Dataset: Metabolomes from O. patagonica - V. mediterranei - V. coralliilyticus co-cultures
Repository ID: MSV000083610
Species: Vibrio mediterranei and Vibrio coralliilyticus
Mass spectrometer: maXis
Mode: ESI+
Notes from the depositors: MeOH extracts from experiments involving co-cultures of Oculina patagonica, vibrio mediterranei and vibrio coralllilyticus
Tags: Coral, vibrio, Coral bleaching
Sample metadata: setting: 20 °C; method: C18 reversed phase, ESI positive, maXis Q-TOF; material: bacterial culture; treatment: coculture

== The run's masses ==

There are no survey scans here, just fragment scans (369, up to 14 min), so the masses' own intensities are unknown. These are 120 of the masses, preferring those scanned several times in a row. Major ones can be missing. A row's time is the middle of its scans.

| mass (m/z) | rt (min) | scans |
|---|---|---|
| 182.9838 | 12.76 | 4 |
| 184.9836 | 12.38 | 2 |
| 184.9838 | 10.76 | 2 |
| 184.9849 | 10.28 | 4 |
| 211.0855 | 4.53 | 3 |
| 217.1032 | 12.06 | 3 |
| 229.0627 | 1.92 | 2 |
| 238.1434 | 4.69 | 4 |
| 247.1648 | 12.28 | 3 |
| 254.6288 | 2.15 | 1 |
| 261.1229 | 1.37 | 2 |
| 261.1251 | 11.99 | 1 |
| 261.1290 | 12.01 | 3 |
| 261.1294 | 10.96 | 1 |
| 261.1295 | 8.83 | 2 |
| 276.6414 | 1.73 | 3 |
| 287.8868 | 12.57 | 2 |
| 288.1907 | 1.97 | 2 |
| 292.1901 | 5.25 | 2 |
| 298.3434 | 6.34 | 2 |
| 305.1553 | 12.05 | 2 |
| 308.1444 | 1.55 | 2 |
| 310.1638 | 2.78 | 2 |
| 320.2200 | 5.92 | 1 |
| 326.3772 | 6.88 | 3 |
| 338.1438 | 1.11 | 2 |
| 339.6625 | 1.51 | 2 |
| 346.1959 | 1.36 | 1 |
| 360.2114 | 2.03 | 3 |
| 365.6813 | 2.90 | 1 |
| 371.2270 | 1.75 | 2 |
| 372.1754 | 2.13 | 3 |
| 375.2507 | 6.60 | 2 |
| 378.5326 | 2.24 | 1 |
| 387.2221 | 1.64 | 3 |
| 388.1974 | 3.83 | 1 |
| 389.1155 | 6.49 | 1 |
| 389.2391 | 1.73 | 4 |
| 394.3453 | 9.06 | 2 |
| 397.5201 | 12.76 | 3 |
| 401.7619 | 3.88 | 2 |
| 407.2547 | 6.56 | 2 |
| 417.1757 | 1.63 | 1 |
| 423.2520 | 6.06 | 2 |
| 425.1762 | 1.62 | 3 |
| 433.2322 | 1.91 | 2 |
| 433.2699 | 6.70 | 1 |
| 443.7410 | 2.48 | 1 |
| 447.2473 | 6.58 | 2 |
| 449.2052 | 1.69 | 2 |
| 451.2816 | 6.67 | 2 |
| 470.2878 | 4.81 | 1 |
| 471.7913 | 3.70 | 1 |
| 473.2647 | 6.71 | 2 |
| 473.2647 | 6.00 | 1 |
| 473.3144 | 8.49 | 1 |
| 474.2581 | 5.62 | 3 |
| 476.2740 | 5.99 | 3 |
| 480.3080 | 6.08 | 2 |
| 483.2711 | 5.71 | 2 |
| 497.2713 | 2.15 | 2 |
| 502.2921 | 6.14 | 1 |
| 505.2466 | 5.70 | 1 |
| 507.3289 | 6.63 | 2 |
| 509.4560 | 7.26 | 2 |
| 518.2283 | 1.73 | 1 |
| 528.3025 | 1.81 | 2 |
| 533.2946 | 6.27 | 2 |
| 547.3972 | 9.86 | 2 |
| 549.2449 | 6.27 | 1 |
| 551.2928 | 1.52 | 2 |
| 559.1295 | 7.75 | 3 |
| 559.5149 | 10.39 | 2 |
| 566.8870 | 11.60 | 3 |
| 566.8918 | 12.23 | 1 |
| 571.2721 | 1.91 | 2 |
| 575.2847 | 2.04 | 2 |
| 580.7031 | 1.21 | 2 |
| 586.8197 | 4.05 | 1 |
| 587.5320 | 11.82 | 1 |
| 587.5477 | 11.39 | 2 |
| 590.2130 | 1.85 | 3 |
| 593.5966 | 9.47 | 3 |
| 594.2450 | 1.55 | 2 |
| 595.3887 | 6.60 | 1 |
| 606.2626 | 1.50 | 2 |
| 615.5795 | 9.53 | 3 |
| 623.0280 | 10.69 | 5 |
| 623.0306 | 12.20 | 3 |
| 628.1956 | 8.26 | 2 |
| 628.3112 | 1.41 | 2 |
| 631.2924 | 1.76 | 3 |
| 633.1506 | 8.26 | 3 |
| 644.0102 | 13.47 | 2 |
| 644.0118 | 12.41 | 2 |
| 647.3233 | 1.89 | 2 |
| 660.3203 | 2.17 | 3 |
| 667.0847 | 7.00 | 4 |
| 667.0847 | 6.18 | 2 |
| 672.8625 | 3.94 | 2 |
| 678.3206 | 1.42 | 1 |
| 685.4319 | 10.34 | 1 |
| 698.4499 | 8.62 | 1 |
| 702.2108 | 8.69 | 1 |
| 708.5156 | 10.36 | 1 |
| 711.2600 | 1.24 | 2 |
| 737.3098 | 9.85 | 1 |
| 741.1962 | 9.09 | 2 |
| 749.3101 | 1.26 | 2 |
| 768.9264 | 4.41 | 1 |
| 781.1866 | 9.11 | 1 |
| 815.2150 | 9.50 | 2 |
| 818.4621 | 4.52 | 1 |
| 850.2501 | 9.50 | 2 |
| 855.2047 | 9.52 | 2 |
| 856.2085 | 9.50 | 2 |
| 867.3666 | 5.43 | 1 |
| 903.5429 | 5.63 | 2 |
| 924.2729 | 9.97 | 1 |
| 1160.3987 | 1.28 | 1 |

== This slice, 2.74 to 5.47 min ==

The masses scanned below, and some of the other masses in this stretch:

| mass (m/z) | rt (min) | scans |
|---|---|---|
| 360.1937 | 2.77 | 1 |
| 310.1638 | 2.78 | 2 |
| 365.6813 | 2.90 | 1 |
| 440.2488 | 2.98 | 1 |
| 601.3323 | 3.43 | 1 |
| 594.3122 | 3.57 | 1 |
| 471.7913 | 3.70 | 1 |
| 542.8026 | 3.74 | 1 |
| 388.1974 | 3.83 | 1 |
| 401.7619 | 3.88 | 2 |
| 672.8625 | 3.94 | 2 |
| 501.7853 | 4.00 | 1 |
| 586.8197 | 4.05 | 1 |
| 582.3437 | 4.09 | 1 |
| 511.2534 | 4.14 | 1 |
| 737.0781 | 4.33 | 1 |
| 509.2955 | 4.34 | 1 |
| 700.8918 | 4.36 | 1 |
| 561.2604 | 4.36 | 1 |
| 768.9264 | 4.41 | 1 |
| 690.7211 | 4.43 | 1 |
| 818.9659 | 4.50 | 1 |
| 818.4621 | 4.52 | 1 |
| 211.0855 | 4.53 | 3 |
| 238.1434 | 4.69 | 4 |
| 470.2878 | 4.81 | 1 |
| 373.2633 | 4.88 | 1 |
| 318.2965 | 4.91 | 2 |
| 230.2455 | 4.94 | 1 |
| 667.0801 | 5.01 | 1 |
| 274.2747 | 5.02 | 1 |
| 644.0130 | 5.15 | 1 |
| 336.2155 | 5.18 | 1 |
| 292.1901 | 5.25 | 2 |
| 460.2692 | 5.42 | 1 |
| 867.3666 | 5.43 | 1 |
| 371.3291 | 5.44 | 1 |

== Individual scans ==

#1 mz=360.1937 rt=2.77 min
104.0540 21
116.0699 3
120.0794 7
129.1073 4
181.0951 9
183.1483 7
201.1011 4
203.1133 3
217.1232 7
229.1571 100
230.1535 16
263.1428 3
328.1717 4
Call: Peaks explained: 230.1535 C15H20NO+, 104.0540 C4H10NS+. Likely formula C16H29N3O4S ([M+H]+, ion C16H30N3O4S+). (p = 0.89).
Ranked candidates for C16H29N3O4S [M+H]+:
- Met-Pro-Ile, CCC(C)C(NC(=O)C1CCCN1C(=O)C(N)CCSC)C(=O)O: 0.26
- Met-Pro-Leu, CSCCC(N)C(=O)N1CCCC1C(=O)NC(CC(C)C)C(=O)O: 0.21
- something else: 0.53

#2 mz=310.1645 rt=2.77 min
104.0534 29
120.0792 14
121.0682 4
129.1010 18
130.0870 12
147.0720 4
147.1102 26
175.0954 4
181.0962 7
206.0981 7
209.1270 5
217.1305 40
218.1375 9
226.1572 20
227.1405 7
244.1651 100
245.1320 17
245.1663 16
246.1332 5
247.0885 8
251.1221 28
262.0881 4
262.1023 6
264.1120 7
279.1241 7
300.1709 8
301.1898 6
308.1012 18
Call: Ranked ion formulas (unconfirmed): C16H24NO5+ 0.44. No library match.

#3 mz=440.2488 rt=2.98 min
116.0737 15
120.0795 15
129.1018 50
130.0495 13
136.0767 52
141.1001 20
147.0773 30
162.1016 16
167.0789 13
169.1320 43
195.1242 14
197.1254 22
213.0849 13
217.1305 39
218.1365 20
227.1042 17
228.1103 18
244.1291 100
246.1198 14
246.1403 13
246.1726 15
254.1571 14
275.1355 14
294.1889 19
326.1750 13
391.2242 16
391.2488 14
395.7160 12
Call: Losses from the precursor: C6H10O4 to 294.1889. By mass alone: 136.0767 C8H10NO+. Possible markers: 136.0767 (tyrosine immonium). Formula: undetermined. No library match.

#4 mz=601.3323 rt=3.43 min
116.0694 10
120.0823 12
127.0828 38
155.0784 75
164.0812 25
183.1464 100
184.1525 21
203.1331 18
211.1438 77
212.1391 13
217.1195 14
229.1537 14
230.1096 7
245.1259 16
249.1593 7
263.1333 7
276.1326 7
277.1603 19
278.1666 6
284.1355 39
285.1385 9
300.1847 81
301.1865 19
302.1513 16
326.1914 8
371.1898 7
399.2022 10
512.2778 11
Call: Likely formula C30H44N6O7 ([M+H]+, ion C30H45N6O7+). (p = 0.91) Class: Polypeptides. This scan alone may not settle the call.

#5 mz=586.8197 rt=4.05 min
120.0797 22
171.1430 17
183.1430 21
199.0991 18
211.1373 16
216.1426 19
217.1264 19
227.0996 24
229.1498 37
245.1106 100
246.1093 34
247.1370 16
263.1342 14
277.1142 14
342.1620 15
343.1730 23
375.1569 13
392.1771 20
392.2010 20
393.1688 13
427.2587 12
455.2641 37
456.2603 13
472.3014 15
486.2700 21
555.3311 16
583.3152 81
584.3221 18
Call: Formula: undetermined. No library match.

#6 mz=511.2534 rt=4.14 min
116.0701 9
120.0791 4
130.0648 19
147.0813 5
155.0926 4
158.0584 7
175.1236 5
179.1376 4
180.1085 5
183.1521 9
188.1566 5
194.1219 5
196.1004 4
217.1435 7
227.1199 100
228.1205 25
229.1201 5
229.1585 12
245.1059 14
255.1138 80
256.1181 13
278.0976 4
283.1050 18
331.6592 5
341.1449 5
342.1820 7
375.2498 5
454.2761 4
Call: Likely formula C27H34N4O6 ([M+H]+, ion C27H35N4O6+). This scan alone may not settle the call. (p = 0.90)

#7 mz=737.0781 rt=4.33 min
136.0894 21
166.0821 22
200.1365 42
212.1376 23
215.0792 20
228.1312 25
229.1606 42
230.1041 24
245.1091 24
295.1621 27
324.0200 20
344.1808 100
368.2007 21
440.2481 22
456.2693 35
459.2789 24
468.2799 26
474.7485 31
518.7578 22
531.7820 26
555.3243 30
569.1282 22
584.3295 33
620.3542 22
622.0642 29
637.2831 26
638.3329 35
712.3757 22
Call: Formula: undetermined. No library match.

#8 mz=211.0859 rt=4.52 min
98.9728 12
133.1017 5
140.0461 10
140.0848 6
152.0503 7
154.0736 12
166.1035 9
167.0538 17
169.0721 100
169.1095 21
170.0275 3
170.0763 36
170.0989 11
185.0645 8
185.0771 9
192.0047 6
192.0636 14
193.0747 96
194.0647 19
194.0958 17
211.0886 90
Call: Losses from the precursor: H2O to 193.0747. Fragments: 193.0747 C13H9N2+, 152.0503 C11H6N+. Likely formula C13H10N2O ([M+H]+, ion C13H11N2O+). Some main peaks are unassigned, so the spectrum may be mixed.

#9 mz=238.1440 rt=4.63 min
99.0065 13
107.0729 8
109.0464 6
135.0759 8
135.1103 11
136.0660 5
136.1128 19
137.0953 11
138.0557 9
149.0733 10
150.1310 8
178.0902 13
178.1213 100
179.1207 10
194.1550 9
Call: Fragment formulas: 178.1213 C11H16NO+, 137.0953 C9H13O+, 136.1128 C9H14N+, 99.0065 C4H3O3+. Likely formula C13H19NO3 ([M+H]+, ion C13H20NO3+). (p = 0.71)

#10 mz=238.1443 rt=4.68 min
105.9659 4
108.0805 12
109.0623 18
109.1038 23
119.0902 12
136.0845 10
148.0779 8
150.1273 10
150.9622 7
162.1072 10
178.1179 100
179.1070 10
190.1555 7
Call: The ion is C13H20NO3+. This scan alone may not settle the call. Some main peaks are unassigned, so the spectrum may be mixed.

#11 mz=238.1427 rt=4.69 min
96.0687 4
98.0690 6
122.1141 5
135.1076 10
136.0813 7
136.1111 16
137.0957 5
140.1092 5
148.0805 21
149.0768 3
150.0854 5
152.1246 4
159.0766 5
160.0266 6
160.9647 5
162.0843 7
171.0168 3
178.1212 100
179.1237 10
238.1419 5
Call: Losses from the precursor: C2H4O2 to 178.1212. The ion is C13H20NO3+. This scan alone may not settle the call.

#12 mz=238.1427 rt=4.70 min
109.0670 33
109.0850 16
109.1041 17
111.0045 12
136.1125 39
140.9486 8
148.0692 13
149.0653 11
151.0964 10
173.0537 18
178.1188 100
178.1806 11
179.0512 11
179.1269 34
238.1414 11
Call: The ion is C13H20NO3+. This scan alone may not settle the call. Some main peaks are unassigned, so the spectrum may be mixed.

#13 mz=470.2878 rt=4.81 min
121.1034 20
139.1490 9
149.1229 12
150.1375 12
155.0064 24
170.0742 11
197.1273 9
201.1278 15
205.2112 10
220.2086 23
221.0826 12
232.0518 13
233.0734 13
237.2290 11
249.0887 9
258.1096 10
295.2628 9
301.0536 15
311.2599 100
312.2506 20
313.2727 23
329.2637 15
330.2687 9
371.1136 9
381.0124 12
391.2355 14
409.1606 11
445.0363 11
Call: Best ion formula, uncertain: C21H45NO8P+. This scan alone may not settle the call.

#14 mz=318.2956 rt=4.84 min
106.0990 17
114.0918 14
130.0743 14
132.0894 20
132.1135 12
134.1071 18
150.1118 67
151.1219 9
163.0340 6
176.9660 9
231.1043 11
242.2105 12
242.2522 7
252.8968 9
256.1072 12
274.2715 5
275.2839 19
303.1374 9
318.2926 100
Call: Formula: undetermined. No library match.

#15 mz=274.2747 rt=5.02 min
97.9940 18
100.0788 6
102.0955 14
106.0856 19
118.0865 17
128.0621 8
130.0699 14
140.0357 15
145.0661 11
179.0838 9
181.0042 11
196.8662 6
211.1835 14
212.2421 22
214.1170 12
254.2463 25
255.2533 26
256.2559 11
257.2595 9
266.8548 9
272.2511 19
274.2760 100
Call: Peaks explained: 118.0865 C5H12NO2+, 106.0856 C4H12NO2+. Best ion formula, uncertain: C16H36NO2+.

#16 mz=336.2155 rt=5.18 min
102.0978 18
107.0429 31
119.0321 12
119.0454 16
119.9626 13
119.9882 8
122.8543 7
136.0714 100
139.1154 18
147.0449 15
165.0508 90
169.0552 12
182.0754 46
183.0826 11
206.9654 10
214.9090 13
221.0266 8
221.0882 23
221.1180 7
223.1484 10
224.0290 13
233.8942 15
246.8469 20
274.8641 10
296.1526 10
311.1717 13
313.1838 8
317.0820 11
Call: The ion is C19H30NO4+. Some main peaks are unassigned, so the spectrum may be mixed.

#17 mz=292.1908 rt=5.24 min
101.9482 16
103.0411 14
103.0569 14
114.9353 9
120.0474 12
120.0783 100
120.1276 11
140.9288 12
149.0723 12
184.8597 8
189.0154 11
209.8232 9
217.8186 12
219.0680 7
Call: Likely formula C17H25NO3 ([M+H]+, ion C17H26NO3+). (p = 0.77)

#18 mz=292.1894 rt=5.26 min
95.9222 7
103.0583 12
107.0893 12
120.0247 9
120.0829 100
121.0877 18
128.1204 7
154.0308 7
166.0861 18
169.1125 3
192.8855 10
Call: Best ion formula, uncertain: C17H26NO3+. This scan alone may not settle the call. Some main peaks are unassigned, so the spectrum may be mixed.

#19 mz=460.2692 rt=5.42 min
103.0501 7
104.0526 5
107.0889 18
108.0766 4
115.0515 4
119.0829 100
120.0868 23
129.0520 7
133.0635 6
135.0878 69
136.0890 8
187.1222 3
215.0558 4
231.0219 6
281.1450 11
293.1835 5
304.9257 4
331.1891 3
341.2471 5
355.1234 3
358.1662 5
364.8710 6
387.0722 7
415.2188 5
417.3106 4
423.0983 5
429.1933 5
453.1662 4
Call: The ion is C26H38NO6+. This scan alone may not settle the call. Some main peaks are unassigned, so the spectrum may be mixed.

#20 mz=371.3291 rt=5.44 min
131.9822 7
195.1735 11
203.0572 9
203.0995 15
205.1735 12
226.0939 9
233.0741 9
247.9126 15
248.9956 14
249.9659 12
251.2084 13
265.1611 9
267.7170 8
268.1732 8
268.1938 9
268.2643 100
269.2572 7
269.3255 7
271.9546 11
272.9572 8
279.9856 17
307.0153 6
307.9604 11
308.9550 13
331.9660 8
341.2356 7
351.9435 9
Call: Best ion formula, uncertain: C21H43N2O3+. This scan alone may not settle the call. Some main peaks are unassigned, so the spectrum may be mixed.

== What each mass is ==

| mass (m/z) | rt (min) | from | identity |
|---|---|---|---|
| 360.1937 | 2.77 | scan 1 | probably C16H29N3O4S [M+H]+ |
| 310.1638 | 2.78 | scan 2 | unassigned |
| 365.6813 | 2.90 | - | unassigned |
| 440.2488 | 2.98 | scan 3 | unassigned |
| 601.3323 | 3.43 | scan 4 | probably C30H44N6O7 [M+H]+ |
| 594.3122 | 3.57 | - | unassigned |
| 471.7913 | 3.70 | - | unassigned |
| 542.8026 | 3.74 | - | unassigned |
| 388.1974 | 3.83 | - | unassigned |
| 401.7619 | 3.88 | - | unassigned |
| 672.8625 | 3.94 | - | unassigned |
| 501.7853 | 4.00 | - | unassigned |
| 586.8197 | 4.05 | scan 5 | unassigned |
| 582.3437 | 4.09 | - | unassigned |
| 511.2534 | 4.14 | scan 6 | probably C27H34N4O6 [M+H]+ |
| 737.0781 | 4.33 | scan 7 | unassigned |
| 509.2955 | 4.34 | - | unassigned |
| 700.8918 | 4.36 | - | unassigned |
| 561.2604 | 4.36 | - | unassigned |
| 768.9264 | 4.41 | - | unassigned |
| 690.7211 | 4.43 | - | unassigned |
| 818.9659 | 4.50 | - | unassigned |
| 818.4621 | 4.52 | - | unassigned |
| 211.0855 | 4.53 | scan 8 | probably C13H10N2O [M+H]+ (the spectrum may be mixed) |
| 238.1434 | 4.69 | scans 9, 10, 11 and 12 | probably C13H19NO3 [M+H]+ |
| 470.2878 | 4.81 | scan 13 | tentatively C21H45NO8P+ |
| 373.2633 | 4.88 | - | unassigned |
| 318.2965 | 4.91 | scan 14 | unassigned |
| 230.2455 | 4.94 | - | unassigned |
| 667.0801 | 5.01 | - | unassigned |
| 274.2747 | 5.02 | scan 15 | tentatively C16H36NO2+ |
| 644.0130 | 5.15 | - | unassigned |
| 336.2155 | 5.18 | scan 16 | probably C19H30NO4+ (the spectrum may be mixed) |
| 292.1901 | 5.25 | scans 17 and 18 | probably C17H25NO3 [M+H]+ |
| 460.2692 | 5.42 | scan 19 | probably C26H38NO6+ (the spectrum may be mixed) |
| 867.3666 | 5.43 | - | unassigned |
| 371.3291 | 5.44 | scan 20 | tentatively C21H43N2O3+ (the spectrum may be mixed) |